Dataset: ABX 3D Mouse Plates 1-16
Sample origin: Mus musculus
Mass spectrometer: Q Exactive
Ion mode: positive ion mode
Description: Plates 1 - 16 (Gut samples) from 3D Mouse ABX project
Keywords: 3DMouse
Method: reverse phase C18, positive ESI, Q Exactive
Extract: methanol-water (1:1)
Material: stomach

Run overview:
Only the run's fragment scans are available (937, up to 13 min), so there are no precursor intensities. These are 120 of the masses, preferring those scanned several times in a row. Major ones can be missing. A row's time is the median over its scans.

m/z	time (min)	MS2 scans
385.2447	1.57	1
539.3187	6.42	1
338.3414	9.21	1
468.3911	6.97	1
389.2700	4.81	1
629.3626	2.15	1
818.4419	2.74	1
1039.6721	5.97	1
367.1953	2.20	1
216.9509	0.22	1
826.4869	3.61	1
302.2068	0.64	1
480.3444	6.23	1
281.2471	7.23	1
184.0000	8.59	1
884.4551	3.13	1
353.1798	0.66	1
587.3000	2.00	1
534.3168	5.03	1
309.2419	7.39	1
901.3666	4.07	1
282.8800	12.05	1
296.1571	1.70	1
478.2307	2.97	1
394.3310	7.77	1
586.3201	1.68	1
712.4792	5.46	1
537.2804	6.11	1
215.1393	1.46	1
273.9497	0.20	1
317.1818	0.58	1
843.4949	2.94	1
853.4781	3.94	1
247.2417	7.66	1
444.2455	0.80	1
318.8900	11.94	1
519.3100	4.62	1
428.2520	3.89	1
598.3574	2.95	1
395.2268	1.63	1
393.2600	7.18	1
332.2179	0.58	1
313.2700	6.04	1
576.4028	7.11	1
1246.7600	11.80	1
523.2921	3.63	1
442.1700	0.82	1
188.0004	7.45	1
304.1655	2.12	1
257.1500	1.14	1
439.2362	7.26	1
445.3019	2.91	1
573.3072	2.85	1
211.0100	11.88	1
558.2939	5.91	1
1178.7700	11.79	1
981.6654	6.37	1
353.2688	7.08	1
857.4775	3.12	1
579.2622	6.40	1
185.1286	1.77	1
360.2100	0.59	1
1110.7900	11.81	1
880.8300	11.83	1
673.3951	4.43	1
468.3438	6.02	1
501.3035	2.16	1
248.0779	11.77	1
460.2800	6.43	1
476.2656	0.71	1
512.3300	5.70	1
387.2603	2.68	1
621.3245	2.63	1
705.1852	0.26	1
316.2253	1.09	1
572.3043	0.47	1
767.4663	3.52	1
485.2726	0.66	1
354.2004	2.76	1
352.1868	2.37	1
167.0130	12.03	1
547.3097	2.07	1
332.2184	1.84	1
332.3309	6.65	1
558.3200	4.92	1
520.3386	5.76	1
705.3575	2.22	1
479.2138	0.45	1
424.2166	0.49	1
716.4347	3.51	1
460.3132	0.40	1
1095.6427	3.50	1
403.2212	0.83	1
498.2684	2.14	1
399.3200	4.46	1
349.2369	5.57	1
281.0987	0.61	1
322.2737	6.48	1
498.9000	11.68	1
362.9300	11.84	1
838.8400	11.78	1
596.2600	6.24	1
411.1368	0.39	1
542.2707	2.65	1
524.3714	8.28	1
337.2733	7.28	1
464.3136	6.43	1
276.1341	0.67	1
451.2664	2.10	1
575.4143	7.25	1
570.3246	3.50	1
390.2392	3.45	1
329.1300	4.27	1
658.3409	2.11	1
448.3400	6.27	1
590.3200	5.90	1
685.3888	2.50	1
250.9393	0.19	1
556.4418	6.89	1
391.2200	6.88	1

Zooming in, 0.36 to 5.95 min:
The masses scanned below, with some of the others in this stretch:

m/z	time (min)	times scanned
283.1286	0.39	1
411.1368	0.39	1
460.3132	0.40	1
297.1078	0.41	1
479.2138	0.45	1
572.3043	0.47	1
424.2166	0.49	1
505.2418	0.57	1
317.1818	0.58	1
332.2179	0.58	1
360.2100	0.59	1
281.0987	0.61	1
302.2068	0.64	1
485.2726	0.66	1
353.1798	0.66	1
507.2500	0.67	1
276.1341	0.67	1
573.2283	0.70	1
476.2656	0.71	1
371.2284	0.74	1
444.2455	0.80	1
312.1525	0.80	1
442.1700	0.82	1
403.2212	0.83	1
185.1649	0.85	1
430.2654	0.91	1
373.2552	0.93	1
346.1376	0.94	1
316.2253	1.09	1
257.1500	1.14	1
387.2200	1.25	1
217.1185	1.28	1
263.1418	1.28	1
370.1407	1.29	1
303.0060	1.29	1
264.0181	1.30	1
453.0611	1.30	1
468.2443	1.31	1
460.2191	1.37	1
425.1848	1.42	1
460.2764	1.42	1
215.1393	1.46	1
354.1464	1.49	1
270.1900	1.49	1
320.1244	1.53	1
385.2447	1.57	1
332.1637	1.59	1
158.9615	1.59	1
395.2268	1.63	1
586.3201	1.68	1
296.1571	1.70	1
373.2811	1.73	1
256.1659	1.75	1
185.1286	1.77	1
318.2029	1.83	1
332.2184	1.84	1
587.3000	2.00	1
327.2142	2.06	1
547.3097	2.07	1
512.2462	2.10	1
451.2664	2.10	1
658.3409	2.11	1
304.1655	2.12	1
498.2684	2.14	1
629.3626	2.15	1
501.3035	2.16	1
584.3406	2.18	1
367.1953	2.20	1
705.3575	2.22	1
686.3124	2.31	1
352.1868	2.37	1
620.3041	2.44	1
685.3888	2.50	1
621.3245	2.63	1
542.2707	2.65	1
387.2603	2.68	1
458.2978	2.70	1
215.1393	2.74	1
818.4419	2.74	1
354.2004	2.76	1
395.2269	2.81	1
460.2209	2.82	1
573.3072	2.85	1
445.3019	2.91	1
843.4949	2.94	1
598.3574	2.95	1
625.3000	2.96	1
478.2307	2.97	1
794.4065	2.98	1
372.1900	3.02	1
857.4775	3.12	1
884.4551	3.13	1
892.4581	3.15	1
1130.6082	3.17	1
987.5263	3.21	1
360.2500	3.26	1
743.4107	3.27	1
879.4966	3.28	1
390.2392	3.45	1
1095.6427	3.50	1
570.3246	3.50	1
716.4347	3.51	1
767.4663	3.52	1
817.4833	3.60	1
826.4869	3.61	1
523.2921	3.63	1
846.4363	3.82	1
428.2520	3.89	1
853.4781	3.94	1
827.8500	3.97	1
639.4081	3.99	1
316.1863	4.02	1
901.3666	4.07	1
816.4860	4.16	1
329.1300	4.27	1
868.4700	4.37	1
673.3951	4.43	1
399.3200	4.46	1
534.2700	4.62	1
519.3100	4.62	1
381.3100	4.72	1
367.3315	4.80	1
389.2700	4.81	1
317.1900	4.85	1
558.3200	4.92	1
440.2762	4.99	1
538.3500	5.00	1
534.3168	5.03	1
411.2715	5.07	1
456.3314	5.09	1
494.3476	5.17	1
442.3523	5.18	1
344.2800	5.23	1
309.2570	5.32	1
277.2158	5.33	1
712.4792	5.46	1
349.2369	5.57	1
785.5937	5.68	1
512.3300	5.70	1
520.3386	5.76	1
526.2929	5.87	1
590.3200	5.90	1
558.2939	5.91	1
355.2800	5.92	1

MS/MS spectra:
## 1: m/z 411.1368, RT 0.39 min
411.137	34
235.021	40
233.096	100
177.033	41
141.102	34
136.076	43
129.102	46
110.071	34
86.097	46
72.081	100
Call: Low-mass fragments fit 136.076 C8H10NO+, 129.102 C6H13N2O+, 110.071 C5H8N3+, 86.097 C5H12N+, 72.081 C4H10N+. Tentative formulas, best first: C22H23N2O4S+ 0.42.

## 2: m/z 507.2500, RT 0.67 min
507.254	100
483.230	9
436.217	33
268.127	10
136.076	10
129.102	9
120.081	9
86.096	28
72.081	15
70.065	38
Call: Low-mass fragments fit 136.076 C8H10NO+, 120.081 C8H10N+, 86.096 C5H12N+, 72.081 C4H10N+, 70.065 C4H8N+.

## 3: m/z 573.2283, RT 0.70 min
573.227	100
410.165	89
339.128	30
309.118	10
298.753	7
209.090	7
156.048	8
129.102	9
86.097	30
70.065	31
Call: Ion C24H34N6NaO9+, likely [M+Na]+ of C24H34N6O9; structure open. Another ion of the same compound would help confirm this. Estimated probability 0.80.
Assigned peaks:
- 573.227 = C24H34N6NaO9+ (precursor)
- 410.165 = C15H25N5NaO7+
- 339.128 = C12H20N4NaO6+
- 209.090 = C8H14N2NaO3+
- 129.102 = C6H13N2O+
- 86.097 = C5H12N+
- 70.065 = C4H8N+

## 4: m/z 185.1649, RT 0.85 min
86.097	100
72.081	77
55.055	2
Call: The ion is C10H21N2O+. Estimated probability 1.00. Class: Carboxylic acids and derivatives.
Assigned peaks:
- 86.097 = C5H12N+ (C5H9NO lost)
- 72.081 = C4H10N+

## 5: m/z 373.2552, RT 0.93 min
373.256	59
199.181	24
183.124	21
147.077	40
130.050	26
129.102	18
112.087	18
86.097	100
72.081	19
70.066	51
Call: Tentative composition C16H33N6O4+. Estimated probability 0.69.
Assigned peaks:
- 373.256 = C16H33N6O4+ (precursor)
- 199.181 = C11H23N2O+
- 183.124 = C8H15N4O+
- 147.077 = C5H11N2O3+
- 130.050 = C5H8NO3+
- 129.102 = C6H13N2O+
- 112.087 = C5H10N3+
- 86.097 = C5H12N+
- 72.081 = C4H10N+
- 70.066 = C4H8N+

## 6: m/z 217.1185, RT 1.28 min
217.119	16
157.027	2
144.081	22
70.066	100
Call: Ion C9H17N2O4+, likely [M+H]+ of C9H16N2O4; structure open. Estimated probability 0.89. Class: Carboxylic acids and derivatives.
Chance of each structure for C9H16N2O4 [M+H]+:
- prolylthreonine, CC(O)C(NC(=O)C1CCCN1)C(=O)O, p=0.08
- 2-amino-4-[(2S)-pyrrolidine-2-carbonyl]oxybutanoic acid, NC(CCOC(=O)C1CCCN1)C(=O)O, p=0.03
- none of these, p=0.89
Assigned peaks:
- 217.119 = C9H17N2O4+ (precursor)
- 70.066 = C4H8N+

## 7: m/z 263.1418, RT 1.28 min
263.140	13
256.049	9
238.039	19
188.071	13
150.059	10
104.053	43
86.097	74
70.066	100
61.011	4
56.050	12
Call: Ion C11H23N2O3S+, likely [M+H]+ of C11H22N2O3S; structure open. Estimated probability 0.93. Class: Carboxylic acids and derivatives.
Chance of each structure for C11H22N2O3S [M+H]+:
- methionylisoleucine, CCC(C)C(NC(=O)C(N)CCSC)C(=O)O, p=0.42
- none of these, p=0.58
Assigned peaks:
- 263.140 = C11H23N2O3S+ (precursor)
- 150.059 = C5H12NO2S+
- 104.053 = C4H10NS+
- 86.097 = C5H12N+
- 70.066 = C4H8N+
- 61.011 = C2H5S+
- 56.050 = C3H6N+

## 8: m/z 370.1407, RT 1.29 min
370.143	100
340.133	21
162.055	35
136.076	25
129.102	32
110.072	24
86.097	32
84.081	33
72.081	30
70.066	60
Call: Low-mass fragments fit 136.076 C8H10NO+, 86.097 C5H12N+, 84.081 C5H10N+, 72.081 C4H10N+, 70.066 C4H8N+.

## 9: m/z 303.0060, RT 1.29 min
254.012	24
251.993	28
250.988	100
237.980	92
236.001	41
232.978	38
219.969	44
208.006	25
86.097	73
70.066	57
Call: Likely iron adduct ion: FeC12H11N2O4+. A better scan would help confirm this. Estimated probability 0.72.

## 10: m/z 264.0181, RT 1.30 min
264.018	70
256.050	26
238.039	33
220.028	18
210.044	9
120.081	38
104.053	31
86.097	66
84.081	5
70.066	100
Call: Mass differences fit CO2 to 220.028. Low-mass fragments fit 70.066 C4H8N+. Tentative formulas, best first: C8H12NO5P2+ 0.08.

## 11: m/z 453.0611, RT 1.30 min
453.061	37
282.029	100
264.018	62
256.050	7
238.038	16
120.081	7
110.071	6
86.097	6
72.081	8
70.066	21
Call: Low-mass fragments fit 120.081 C8H10N+, 110.071 C5H8N3+, 86.097 C5H12N+, 72.081 C4H10N+, 70.066 C4H8N+. Tentative formulas, best first: C18H17N2O10S+ 0.22.

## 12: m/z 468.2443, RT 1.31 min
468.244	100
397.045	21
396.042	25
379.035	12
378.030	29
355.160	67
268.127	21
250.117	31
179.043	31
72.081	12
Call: Ion C19H35N5NaO7+, likely [M+Na]+ of C19H35N5O7; structure open. Another ion of the same compound would help confirm this. Estimated probability 0.85.
Assigned peaks:
- 468.244 = C19H35N5NaO7+ (precursor)
- 268.127 = C10H19N3NaO4+
- 250.117 = C10H17N3NaO3+
- 179.043 = C6H8N2NaO3+
- 72.081 = C4H10N+

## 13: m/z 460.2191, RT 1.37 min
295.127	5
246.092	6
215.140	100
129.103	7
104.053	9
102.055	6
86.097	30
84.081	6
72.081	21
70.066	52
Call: Ion C19H34N5O6S+, likely [M+H]+ of C19H33N5O6S; structure open. Estimated probability 0.84.
Chance of each structure for C19H33N5O6S [M+H]+:
- CSCCC(N)C(=O)NC(CC(N)=O)C(=O)N1CCCC1C(=O)NC(C(=O)O)C(C)C (in silico), p=0.14
- none of these, p=0.86
Assigned peaks:
- 295.127 = C18H19N2S+
- 215.140 = C10H19N2O3+
- 129.103 = C6H13N2O+
- 104.053 = C4H10NS+
- 102.055 = C4H8NO2+
- 86.097 = C5H12N+
- 84.081 = C5H10N+
- 72.081 = C4H10N+
- 70.066 = C4H8N+

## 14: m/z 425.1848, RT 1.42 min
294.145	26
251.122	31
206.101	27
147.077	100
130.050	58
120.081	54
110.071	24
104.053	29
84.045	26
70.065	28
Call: [M+H]+ of C19H28N4O5S; probably Met-Phe-Gln, CSCCC(N)C(=O)NC(Cc1ccccc1)C(=O)NC(CCC(N)=O)C(=O)O or a near isomer. Estimated probability 0.73. Class: Polypeptides.
Assigned peaks:
- 294.145 = C14H20N3O4+
- 251.122 = C13H19N2OS+
- 206.101 = C12H16NS+
- 147.077 = C5H11N2O3+
- 130.050 = C5H8NO3+
- 120.081 = C8H10N+
- 110.071 = C5H8N3+
- 104.053 = C4H10NS+
- 84.045 = C4H6NO+
- 70.065 = C4H8N+

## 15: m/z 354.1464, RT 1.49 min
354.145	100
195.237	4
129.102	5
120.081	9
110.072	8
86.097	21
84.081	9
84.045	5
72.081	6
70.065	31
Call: Tentative composition C19H20N3O4+. Estimated probability 0.65.
Assigned peaks:
- 354.145 = C19H20N3O4+ (precursor)
- 129.102 = C6H13N2O+
- 120.081 = C8H10N+
- 110.072 = C5H8N3+
- 86.097 = C5H12N+
- 84.081 = C5H10N+
- 84.045 = C4H6NO+
- 72.081 = C4H10N+
- 70.065 = C4H8N+

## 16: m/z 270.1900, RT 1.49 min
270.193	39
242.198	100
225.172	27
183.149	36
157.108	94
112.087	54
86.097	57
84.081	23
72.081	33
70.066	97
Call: Tentative composition C12H24N5O2+. Estimated probability 0.79.
Assigned peaks:
- 270.193 = C12H24N5O2+ (precursor)
- 242.198 = C11H24N5O+ (CO lost)
- 225.172 = C11H21N4O+ (CH3NO lost)
- 183.149 = C10H19N2O+ (C2H5N3O lost)
- 157.108 = C6H13N4O+
- 112.087 = C5H10N3+
- 86.097 = C5H12N+
- 84.081 = C5H10N+
- 72.081 = C4H10N+
- 70.066 = C4H8N+

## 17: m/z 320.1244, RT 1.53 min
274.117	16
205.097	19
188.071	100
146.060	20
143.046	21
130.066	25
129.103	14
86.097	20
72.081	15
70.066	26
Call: [M+H]+ of C15H17N3O5; probably aspartyltryptophan, NC(CC(=O)O)C(=O)NC(Cc1c[nH]c2ccccc12)C(=O)O or a near isomer. Estimated probability 0.72. Class: Carboxylic acids and derivatives.
Assigned peaks:
- 205.097 = C11H13N2O2+
- 188.071 = C11H10NO2+
- 146.060 = C9H8NO+
- 143.046 = C5H7N2O3+
- 130.066 = C9H8N+
- 129.103 = C6H13N2O+
- 86.097 = C5H12N+
- 72.081 = C4H10N+
- 70.066 = C4H8N+

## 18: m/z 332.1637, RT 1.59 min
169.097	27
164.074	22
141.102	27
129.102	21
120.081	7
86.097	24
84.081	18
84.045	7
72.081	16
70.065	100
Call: Tentative composition C14H26N3O4S+. Estimated probability 0.66.
Assigned peaks:
- 169.097 = C8H13N2O2+
- 164.074 = C6H14NO2S+
- 141.102 = C7H13N2O+
- 129.102 = C6H13N2O+
- 120.081 = C8H10N+
- 86.097 = C5H12N+
- 84.081 = C5H10N+
- 84.045 = C4H6NO+
- 72.081 = C4H10N+
- 70.065 = C4H8N+

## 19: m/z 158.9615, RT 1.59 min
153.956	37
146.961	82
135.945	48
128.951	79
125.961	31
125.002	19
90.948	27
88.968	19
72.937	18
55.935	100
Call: Reads as salt cluster ion. Estimated probability 0.80.

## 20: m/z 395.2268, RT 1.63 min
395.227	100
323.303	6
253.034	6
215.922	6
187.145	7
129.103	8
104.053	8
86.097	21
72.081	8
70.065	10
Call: Tentatively Ile-Ile-Gln, CCC(C)C(N)C(=O)NC(C(=O)NC(CCC(N)=O)C(=O)O)C(C)CC or a related isomer (C17H32N4O5, [M+Na]+). Another ion of the same compound would help confirm this. Estimated probability 0.50.
Assigned peaks:
- 395.227 = C17H32N4NaO5+ (precursor)
- 187.145 = C9H19N2O2+
- 129.103 = C6H13N2O+
- 86.097 = C5H12N+
- 72.081 = C4H10N+
- 70.065 = C4H8N+

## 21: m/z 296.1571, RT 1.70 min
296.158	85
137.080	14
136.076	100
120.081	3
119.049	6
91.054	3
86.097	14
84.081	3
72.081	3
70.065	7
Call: Ion C12H23N3NaO4+, likely [M+Na]+ of C12H23N3O4; structure open. Another ion of the same compound would help confirm this. Estimated probability 0.75.
Assigned peaks:
- 296.158 = C12H23N3NaO4+ (precursor)
- 136.076 = C8H10NO+
- 119.049 = C8H7O+
- 86.097 = C5H12N+
- 70.065 = C4H8N+

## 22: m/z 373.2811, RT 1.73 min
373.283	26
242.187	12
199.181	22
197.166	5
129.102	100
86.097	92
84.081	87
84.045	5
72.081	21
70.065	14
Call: Ion C18H37N4O4+, likely [M+H]+ of C18H36N4O4; structure open. Estimated probability 0.99. Class: Polypeptides.
Chance of each structure for C18H36N4O4 [M+H]+:
- Lys-Leu-Leu, CC(C)CC(NC(=O)C(CC(C)C)NC(=O)C(N)CCCCN)C(=O)O, p=0.08
- Lys-Leu-Ile, CCC(C)C(NC(=O)C(CC(C)C)NC(=O)C(N)CCCCN)C(=O)O, p=0.04
- Lys-Ile-Leu, CCC(C)C(NC(=O)C(N)CCCCN)C(=O)NC(CC(C)C)C(=O)O, p=0.04
- Lys-Ile-Ile, CCC(C)C(NC(=O)C(NC(=O)C(N)CCCCN)C(C)CC)C(=O)O, p=0.04
- none of these, p=0.80
Assigned peaks:
- 373.283 = C18H37N4O4+ (precursor)
- 242.187 = C12H24N3O2+
- 199.181 = C11H23N2O+
- 197.166 = C11H21N2O+
- 129.102 = C6H13N2O+
- 86.097 = C5H12N+
- 84.081 = C5H10N+
- 84.045 = C4H6NO+
- 72.081 = C4H10N+
- 70.065 = C4H8N+

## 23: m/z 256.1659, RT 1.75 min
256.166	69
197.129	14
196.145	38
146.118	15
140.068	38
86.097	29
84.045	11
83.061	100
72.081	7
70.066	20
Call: Mass differences fit C2H4O2 to 196.145. Low-mass fragments fit 146.118 C7H16NO2+, 86.097 C5H12N+, 84.045 C4H6NO+, 83.061 C4H7N2+, 72.081 C4H10N+, 70.066 C4H8N+.

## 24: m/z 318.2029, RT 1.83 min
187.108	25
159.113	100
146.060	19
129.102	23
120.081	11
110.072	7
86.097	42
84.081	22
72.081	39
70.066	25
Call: Ion C14H28N3O5+, likely [M+H]+ of C14H27N3O5; structure open. Estimated probability 0.91. Class: Carboxylic acids and derivatives.
Chance of each structure for C14H27N3O5 [M+H]+:
- Ser-Val-Ile, CCC(C)C(NC(=O)C(NC(=O)C(N)CO)C(C)C)C(=O)O, p=0.20
- Ser-Val-Leu, CC(C)CC(NC(=O)C(NC(=O)C(N)CO)C(C)C)C(=O)O, p=0.15
- Ser-Leu-Val, CC(C)CC(NC(=O)C(N)CO)C(=O)NC(C(=O)O)C(C)C, p=0.07
- none of these, p=0.58
Assigned peaks:
- 187.108 = C8H15N2O3+
- 159.113 = C7H15N2O2+
- 146.060 = C9H8NO+
- 129.102 = C6H13N2O+
- 120.081 = C8H10N+
- 110.072 = C5H8N3+
- 86.097 = C5H12N+
- 84.081 = C5H10N+
- 72.081 = C4H10N+
- 70.066 = C4H8N+

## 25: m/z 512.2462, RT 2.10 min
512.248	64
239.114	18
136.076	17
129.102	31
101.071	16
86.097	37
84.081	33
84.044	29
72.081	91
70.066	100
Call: Ion C24H35N5NaO6+, likely [M+Na]+ of C24H35N5O6; structure open. Estimated probability 0.89. Class: Polypeptides. Another ion of the same compound would help confirm this.
Assigned peaks:
- 512.248 = C24H35N5NaO6+ (precursor)
- 239.114 = C10H15N4O3+
- 136.076 = C8H10NO+
- 129.102 = C6H13N2O+
- 101.071 = C4H9N2O+
- 86.097 = C5H12N+
- 84.081 = C5H10N+
- 84.044 = C4H6NO+
- 72.081 = C4H10N+
- 70.066 = C4H8N+

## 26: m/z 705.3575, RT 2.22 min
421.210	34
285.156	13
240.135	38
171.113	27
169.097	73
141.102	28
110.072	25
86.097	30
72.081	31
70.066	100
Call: Low-mass fragments fit 171.113 C8H15N2O2+, 169.097 C8H13N2O2+, 141.102 C7H13N2O+, 110.072 C5H8N3+, 86.097 C5H12N+, 72.081 C4H10N+, 70.066 C4H8N+.

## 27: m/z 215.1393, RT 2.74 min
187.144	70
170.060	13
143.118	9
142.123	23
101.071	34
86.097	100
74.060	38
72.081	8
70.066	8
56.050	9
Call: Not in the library, but it fragments like Thr-Ile (CCC(C)C(NC(=O)C(N)C(C)O)C(=O)O) offset by -18.0106 = -H2O. (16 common, 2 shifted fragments) That gives C10H19N2O3+. The scaffold is a hypothesis.
Assigned peaks:
- 187.144 = C9H19N2O2+ (CO lost)
- 143.118 = C7H15N2O+ (C3H4O2 lost)
- 142.123 = C8H16NO+ (C2H3NO2 lost)
- 101.071 = C4H9N2O+
- 86.097 = C5H12N+
- 74.060 = C3H8NO+
- 72.081 = C4H10N+
- 70.066 = C4H8N+
- 56.050 = C3H6N+

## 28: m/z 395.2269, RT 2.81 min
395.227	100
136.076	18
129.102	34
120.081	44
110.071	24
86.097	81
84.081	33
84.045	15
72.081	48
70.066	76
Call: Ion C17H32N4NaO5+, likely [M+Na]+ of C17H32N4O5; structure open. Another ion of the same compound would help confirm this. Estimated probability 0.74.
Assigned peaks:
- 395.227 = C17H32N4NaO5+ (precursor)
- 136.076 = C8H10NO+
- 129.102 = C6H13N2O+
- 120.081 = C8H10N+
- 110.071 = C5H8N3+
- 86.097 = C5H12N+
- 84.081 = C5H10N+
- 84.045 = C4H6NO+
- 72.081 = C4H10N+
- 70.066 = C4H8N+

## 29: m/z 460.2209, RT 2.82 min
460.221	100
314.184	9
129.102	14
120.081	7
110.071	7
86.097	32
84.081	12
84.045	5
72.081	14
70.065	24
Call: Ion C25H31N3NaO4+, likely [M+Na]+ of C25H31N3O4; structure open. Estimated probability 0.75.
Chance of each structure for C25H31N3O4 [M+Na]+:
- Dicoumaroyl Spermidine, O=C(C=Cc1ccc(O)cc1)NCCCCNCCCNC(=O)C=Cc1ccc(O)cc1, p=0.14
- O=C1CC(c2ccc(O)cc2)NCCCN(C(=O)C=Cc2ccc(O)cc2)CCCCN1, p=0.13
- Lunarine, O=C1CCC23C=CC(=O)NCCCCNCCCNC(=O)C=Cc4ccc(c2c4)OC3C1, p=0.08
- none of these, p=0.65
Assigned peaks:
- 460.221 = C25H31N3NaO4+ (precursor)
- 314.184 = C16H25N3NaO2+
- 129.102 = C6H13N2O+
- 120.081 = C8H10N+
- 110.071 = C5H8N3+
- 86.097 = C5H12N+
- 84.081 = C5H10N+
- 84.045 = C4H6NO+
- 72.081 = C4H10N+
- 70.065 = C4H8N+

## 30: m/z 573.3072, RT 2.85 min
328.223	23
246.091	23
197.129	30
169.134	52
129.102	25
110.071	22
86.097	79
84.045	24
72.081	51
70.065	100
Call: Low-mass fragments fit 169.134 C9H17N2O+, 129.102 C6H13N2O+, 110.071 C5H8N3+, 86.097 C5H12N+, 84.045 C4H6NO+, 72.081 C4H10N+, 70.065 C4H8N+.

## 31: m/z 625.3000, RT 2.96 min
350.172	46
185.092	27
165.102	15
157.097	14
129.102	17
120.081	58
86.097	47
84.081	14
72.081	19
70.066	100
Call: Tentatively NC(=O)CCC(NC(=O)C(N)Cc1ccccc1)C(=O)N1CCCC1C(=O)NC(CO)C(=O)NC(Cc1ccccc1)C(=O)O or a related isomer (C31H40N6O8, [M+H]+). Estimated probability 0.59. Class: Carboxylic acids and derivatives.
Assigned peaks:
- 350.172 = C17H24N3O5+
- 185.092 = C8H13N2O3+
- 165.102 = C9H13N2O+
- 157.097 = C7H13N2O2+
- 129.102 = C6H13N2O+
- 120.081 = C8H10N+
- 86.097 = C5H12N+
- 84.081 = C5H10N+
- 72.081 = C4H10N+
- 70.066 = C4H8N+

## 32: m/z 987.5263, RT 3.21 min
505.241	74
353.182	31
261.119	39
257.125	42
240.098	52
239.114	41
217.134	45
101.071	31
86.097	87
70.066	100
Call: The ion is C45H71N12O13+. Another ion of the same compound would help confirm this. Estimated probability 0.92.
Assigned peaks:
- 261.119 = C9H17N4O5+
- 257.125 = C10H17N4O4+
- 240.098 = C10H14N3O4+
- 239.114 = C10H15N4O3+
- 217.134 = C13H17N2O+
- 101.071 = C4H9N2O+
- 86.097 = C5H12N+
- 70.066 = C4H8N+

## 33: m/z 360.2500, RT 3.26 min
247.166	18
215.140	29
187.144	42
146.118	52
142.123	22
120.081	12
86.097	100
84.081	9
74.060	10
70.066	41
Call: Ion C17H34N3O5+, likely [M+H]+ of C17H33N3O5; structure open. Estimated probability 0.96. Class: Polypeptides.
Assigned peaks:
- 247.166 = C11H23N2O4+
- 215.140 = C10H19N2O3+
- 187.144 = C9H19N2O2+
- 146.118 = C7H16NO2+
- 142.123 = C8H16NO+
- 120.081 = C8H10N+
- 86.097 = C5H12N+
- 84.081 = C5H10N+
- 74.060 = C3H8NO+
- 70.066 = C4H8N+

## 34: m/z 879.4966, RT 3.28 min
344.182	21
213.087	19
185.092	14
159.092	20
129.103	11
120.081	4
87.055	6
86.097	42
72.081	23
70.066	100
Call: Low-mass fragments fit 159.092 C10H11N2+, 129.103 C6H13N2O+, 87.055 C3H7N2O+, 86.097 C5H12N+, 72.081 C4H10N+, 70.066 C4H8N+.

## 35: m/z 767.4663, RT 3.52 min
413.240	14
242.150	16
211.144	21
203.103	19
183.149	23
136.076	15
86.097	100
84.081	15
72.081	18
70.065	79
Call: Low-mass fragments fit 136.076 C8H10NO+, 86.097 C5H12N+, 84.081 C5H10N+, 72.081 C4H10N+, 70.065 C4H8N+.

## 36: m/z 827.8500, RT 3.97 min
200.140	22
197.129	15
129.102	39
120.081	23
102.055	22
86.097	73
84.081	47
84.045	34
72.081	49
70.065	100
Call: Low-mass fragments fit 120.081 C8H10N+, 102.055 C4H8NO2+, 86.097 C5H12N+, 84.081 C5H10N+, 84.045 C4H6NO+, 72.081 C4H10N+, 70.065 C4H8N+.

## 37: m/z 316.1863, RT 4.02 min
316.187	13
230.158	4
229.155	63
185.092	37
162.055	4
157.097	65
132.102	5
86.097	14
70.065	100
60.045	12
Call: The ion is C14H26N3O5+. Estimated probability 1.00.
Assigned peaks:
- 316.187 = C14H26N3O5+ (precursor)
- 229.155 = C11H21N2O3+ (C3H5NO2 lost)
- 185.092 = C8H13N2O3+
- 157.097 = C7H13N2O2+
- 132.102 = C6H14NO2+
- 86.097 = C5H12N+
- 70.065 = C4H8N+
- 60.045 = C2H6NO+

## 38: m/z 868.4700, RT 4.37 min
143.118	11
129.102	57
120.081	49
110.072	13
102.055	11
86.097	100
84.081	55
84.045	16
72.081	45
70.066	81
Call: Low-mass fragments fit 129.102 C6H13N2O+, 120.081 C8H10N+, 102.055 C4H8NO2+, 86.097 C5H12N+, 84.081 C5H10N+, 84.045 C4H6NO+, 72.081 C4H10N+, 70.066 C4H8N+.

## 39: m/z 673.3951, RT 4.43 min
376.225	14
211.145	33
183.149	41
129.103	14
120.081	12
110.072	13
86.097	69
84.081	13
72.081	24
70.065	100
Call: Ion C34H53N6O8+, likely [M+H]+ of C34H52N6O8; structure open. Estimated probability 0.97.
Assigned peaks:
- 211.145 = C11H19N2O2+
- 183.149 = C10H19N2O+
- 129.103 = C6H13N2O+
- 120.081 = C8H10N+
- 110.072 = C5H8N3+
- 86.097 = C5H12N+
- 84.081 = C5H10N+
- 72.081 = C4H10N+
- 70.065 = C4H8N+

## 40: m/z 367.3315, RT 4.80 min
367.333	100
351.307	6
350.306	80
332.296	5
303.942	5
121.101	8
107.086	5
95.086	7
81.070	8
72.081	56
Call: The ion is C22H43N2O2+. Estimated probability 0.99.
Assigned peaks:
- 367.333 = C22H43N2O2+ (precursor)
- 350.306 = C22H40NO2+ (NH3 lost)
- 332.296 = C22H38NO+ (H2O + NH3 lost)
- 121.101 = C9H13+
- 107.086 = C8H11+
- 95.086 = C7H11+
- 81.070 = C6H9+
- 72.081 = C4H10N+

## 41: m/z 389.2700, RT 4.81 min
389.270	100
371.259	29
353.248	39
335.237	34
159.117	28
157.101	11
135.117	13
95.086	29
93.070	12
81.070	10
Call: The ion is C24H37O4+. Estimated probability 1.00. Class: Steroids and steroid derivatives.
Assigned peaks:
- 389.270 = C24H37O4+ (precursor)
- 371.259 = C24H35O3+ (H2O lost)
- 353.248 = C24H33O2+ (2 H2O lost)
- 335.237 = C24H31O+ (3 H2O lost)
- 159.117 = C12H15+
- 157.101 = C12H13+
- 135.117 = C10H15+
- 95.086 = C7H11+
- 93.070 = C7H9+
- 81.070 = C6H9+

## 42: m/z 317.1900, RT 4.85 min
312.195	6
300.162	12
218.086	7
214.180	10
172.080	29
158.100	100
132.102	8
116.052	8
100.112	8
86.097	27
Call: Ion C15H29N2O3S+, likely [M+H]+ of C15H28N2O3S; structure open. Estimated probability 0.91. Class: Carboxylic acids and derivatives.
Assigned peaks:
- 300.162 = C15H26NO3S+ (NH3 lost)
- 218.086 = C9H16NO3S+ (C6H13N lost)
- 214.180 = C12H24NO2+
- 172.080 = C8H14NOS+
- 158.100 = C8H16NS+
- 132.102 = C6H14NO2+
- 116.052 = C5H10NS+
- 100.112 = C6H14N+
- 86.097 = C5H12N+

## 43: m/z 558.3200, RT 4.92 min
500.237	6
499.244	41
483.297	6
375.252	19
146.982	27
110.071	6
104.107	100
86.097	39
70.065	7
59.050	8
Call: Ion C26H50NNaO8P+, likely [M+Na]+ of C26H50NO8P; structure open. Estimated probability 0.96. Class: Glycerophospholipids.
Assigned peaks:
- 500.237 = C22H40NNaO8P+ (C4H10 lost)
- 499.244 = C23H41NaO8P+ (C3H9N lost)
- 146.982 = C2H5NaO4P+
- 104.107 = C5H14NO+
- 86.097 = C5H12N+
- 70.065 = C4H8N+
- 59.050 = C3H7O+

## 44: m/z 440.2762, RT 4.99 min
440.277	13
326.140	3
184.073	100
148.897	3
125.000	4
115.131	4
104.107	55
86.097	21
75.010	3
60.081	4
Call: Fragments are those of a lysophosphatidylcholine. Mass fits LPC 12:0, C20H42NO7P, as [M+H]+.
Assigned peaks:
- 440.277 = C20H43NO7P+ (precursor)
- 184.073 = C5H15NO4P+
- 125.000 = C2H6O4P+
- 104.107 = C5H14NO+
- 86.097 = C5H12N+
- 60.081 = C3H10N+

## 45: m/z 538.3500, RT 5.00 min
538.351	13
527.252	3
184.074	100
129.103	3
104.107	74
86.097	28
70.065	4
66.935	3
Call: [M+H]+ of LPC 18:1;O, C26H52NO8P. Estimated probability 0.91.
Assigned peaks:
- 538.351 = C26H53NO8P+ (precursor)
- 184.074 = C5H15NO4P+
- 104.107 = C5H14NO+
- 86.097 = C5H12N+

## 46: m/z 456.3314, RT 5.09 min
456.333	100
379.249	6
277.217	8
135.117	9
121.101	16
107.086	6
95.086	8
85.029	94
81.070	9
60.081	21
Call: acylcarnitine; CAR 18:2;O2; C25H45NO6; [M+H]+.
Assigned peaks:
- 456.333 = C25H46NO6+ (precursor)
- 379.249 = C22H35O5+
- 277.217 = C18H29O2+
- 135.117 = C10H15+
- 121.101 = C9H13+
- 107.086 = C8H11+
- 95.086 = C7H11+
- 85.029 = C4H5O2+
- 81.070 = C6H9+
- 60.081 = C3H10N+

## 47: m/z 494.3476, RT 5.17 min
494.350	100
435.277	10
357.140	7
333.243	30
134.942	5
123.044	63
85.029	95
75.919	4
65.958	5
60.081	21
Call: Level 3: CAR 21:4;O2 | C28H47NO6 | [M+H]+.
Assigned peaks:
- 494.350 = C28H48NO6+ (precursor)
- 435.277 = C25H39O6+ (C3H9N lost)
- 333.243 = C21H33O3+
- 123.044 = C7H7O2+
- 85.029 = C4H5O2+
- 60.081 = C3H10N+

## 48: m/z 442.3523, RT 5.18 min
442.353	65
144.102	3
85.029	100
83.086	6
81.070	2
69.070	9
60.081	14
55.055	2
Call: [M+H]+ of CAR 18:1;O, C25H47NO5 (rule-based lipid annotation).
Assigned peaks:
- 442.353 = C25H48NO5+ (precursor)
- 85.029 = C4H5O2+
- 83.086 = C6H11+
- 69.070 = C5H9+
- 60.081 = C3H10N+

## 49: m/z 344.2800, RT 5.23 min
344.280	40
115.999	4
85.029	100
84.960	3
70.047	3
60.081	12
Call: The ion is C19H38NO4+. Estimated probability 1.00. Class: Fatty Acyls.
Assigned peaks:
- 344.280 = C19H38NO4+ (precursor)
- 85.029 = C4H5O2+
- 60.081 = C3H10N+

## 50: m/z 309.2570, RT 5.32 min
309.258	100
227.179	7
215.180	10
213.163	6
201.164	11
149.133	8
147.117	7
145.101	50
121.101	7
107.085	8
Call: The ion is C23H33+. Estimated probability 0.95.
Assigned peaks:
- 309.258 = C23H33+ (precursor)
- 227.179 = C17H23+ (C6H10 lost)
- 215.180 = C16H23+ (C7H10 lost)
- 213.163 = C16H21+ (C7H12 lost)
- 201.164 = C15H21+
- 149.133 = C11H17+
- 147.117 = C11H15+
- 145.101 = C11H13+
- 121.101 = C9H13+
- 107.085 = C8H11+

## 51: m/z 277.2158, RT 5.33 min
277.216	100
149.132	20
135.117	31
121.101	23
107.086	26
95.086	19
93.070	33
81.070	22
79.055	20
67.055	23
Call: The ion is C18H29O2+. Estimated probability 1.00. Class: Fatty Acyls.
Assigned peaks:
- 277.216 = C18H29O2+ (precursor)
- 149.132 = C11H17+
- 135.117 = C10H15+
- 121.101 = C9H13+
- 107.086 = C8H11+
- 95.086 = C7H11+
- 93.070 = C7H9+
- 81.070 = C6H9+
- 79.055 = C6H7+
- 67.055 = C5H7+

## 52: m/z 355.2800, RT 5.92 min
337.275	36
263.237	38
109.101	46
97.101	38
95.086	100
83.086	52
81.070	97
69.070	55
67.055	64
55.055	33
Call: C19H40NaO4+ fits the precursor's mass; [M+Na]+ of C19H40O4. Structure not assigned.
Assigned peaks:
- 263.237 = C18H31O+
- 109.101 = C8H13+
- 97.101 = C7H13+
- 95.086 = C7H11+
- 83.086 = C6H11+
- 81.070 = C6H9+
- 69.070 = C5H9+
- 67.055 = C5H7+
- 55.055 = C4H7+

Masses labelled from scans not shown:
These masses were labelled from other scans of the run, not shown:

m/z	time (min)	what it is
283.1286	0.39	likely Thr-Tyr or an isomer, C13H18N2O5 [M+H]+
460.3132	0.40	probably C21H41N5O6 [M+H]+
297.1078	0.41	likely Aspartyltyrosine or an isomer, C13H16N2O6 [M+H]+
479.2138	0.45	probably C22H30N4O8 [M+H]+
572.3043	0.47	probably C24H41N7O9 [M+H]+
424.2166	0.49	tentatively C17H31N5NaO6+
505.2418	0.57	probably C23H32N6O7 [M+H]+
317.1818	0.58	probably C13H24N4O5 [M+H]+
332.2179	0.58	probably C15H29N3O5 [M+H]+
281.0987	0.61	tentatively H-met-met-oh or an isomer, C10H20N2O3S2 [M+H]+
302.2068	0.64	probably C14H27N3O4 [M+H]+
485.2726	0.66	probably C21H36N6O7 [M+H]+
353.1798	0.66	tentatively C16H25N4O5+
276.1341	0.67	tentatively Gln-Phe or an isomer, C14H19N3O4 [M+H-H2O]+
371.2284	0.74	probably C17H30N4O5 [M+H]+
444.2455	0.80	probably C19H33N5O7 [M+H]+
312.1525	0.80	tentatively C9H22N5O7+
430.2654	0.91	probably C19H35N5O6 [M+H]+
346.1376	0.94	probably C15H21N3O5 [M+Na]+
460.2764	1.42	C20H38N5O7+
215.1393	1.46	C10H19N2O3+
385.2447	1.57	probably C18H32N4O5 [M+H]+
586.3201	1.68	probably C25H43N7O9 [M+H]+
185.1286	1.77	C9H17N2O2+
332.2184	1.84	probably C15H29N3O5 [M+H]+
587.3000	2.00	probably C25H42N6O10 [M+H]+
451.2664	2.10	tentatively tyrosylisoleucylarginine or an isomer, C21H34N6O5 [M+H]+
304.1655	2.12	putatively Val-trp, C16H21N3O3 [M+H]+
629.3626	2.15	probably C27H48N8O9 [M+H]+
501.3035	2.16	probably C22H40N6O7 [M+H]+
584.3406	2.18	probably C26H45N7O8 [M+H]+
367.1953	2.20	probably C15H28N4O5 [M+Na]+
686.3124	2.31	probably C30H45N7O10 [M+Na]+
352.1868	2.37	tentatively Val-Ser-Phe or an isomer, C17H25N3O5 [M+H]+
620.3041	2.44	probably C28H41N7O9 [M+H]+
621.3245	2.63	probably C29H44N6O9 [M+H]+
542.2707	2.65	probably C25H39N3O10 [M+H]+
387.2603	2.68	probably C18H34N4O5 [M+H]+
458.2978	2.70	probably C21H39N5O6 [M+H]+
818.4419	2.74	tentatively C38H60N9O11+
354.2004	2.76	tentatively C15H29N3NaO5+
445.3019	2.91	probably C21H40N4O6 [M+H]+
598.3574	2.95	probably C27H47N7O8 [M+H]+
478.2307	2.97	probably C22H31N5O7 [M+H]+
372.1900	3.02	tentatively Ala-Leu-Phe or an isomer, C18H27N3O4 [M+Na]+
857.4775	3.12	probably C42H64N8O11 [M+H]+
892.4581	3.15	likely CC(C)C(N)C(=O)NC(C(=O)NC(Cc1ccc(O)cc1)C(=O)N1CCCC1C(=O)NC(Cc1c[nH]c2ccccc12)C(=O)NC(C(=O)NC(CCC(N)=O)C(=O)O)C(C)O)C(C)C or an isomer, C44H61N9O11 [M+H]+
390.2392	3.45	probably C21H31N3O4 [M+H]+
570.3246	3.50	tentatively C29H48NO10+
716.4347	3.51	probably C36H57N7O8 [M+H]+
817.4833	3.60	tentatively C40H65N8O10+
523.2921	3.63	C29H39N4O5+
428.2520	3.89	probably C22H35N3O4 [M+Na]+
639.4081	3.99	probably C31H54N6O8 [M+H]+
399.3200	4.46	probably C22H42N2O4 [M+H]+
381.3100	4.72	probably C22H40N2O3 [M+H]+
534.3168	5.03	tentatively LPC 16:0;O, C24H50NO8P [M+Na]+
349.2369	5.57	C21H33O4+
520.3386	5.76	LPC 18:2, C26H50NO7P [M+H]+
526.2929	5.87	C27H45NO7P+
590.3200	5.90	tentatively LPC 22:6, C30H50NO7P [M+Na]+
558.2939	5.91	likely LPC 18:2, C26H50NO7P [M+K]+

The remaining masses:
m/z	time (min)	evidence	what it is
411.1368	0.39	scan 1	no label
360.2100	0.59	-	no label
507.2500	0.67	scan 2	no label
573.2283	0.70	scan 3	probably C24H34N6O9 [M+Na]+
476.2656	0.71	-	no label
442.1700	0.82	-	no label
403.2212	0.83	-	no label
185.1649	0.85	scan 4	C10H21N2O+
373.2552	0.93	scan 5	tentatively C16H33N6O4+
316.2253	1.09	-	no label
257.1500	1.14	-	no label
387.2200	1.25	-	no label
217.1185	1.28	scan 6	probably C9H16N2O4 [M+H]+
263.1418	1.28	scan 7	probably C11H22N2O3S [M+H]+
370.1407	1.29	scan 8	no label
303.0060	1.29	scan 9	probably an iron adduct ion
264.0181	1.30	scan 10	no label
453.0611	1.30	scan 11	no label
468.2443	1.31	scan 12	probably C19H35N5O7 [M+Na]+
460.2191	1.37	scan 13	probably C19H33N5O6S [M+H]+
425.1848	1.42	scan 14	likely Met-Phe-Gln or an isomer, C19H28N4O5S [M+H]+
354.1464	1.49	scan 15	tentatively C19H20N3O4+
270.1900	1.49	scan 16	tentatively C12H24N5O2+
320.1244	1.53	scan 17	likely aspartyltryptophan or an isomer, C15H17N3O5 [M+H]+
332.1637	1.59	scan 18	tentatively C14H26N3O4S+
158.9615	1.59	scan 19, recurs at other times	probably a salt cluster ion (perhaps background, or a peak's tail)
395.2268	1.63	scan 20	tentatively Ile-Ile-Gln or an isomer, C17H32N4O5 [M+Na]+
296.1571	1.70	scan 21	probably C12H23N3O4 [M+Na]+
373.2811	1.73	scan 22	probably C18H36N4O4 [M+H]+
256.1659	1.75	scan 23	no label
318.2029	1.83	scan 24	probably C14H27N3O5 [M+H]+
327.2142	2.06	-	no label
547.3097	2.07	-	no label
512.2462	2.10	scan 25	probably C24H35N5O6 [M+Na]+
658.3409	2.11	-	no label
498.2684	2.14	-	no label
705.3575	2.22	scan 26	no label
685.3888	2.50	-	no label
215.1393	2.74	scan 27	C10H19N2O3+
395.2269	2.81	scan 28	probably C17H32N4O5 [M+Na]+
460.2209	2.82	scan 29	probably C25H31N3O4 [M+Na]+
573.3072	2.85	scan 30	no label
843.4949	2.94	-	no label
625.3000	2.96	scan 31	tentatively NC(=O)CCC(NC(=O)C(N)Cc1ccccc1)C(=O)N1CCCC1C(=O)NC(CO)C(=O)NC(Cc1ccccc1)C(=O)O or an isomer, C31H40N6O8 [M+H]+
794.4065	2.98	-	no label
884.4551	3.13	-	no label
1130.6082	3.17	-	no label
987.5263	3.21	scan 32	probably C45H71N12O13+
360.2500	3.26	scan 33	probably C17H33N3O5 [M+H]+
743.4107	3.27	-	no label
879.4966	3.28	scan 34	no label
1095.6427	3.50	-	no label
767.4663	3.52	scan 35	no label
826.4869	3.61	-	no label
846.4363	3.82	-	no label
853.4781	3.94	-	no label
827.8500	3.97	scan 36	no label
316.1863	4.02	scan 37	C14H26N3O5+
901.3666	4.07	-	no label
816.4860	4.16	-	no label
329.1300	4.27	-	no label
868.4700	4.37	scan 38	no label
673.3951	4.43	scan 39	probably C34H52N6O8 [M+H]+
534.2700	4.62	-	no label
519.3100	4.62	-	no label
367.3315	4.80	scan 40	C22H43N2O2+
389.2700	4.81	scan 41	C24H37O4+
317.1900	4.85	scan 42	probably C15H28N2O3S [M+H]+
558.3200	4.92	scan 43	probably C26H50NO8P [M+Na]+
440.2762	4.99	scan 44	LPC 12:0, C20H42NO7P [M+H]+
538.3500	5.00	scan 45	LPC 18:1;O, C26H52NO8P [M+H]+
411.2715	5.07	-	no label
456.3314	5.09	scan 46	CAR 18:2;O2, C25H45NO6 [M+H]+
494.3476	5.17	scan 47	CAR 21:4;O2, C28H47NO6 [M+H]+
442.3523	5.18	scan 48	CAR 18:1;O, C25H47NO5 [M+H]+
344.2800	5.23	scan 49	C19H38NO4+
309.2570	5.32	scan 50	C23H33+
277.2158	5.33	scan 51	C18H29O2+
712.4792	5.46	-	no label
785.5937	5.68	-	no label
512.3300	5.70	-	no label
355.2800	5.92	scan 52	probably C19H40O4 [M+Na]+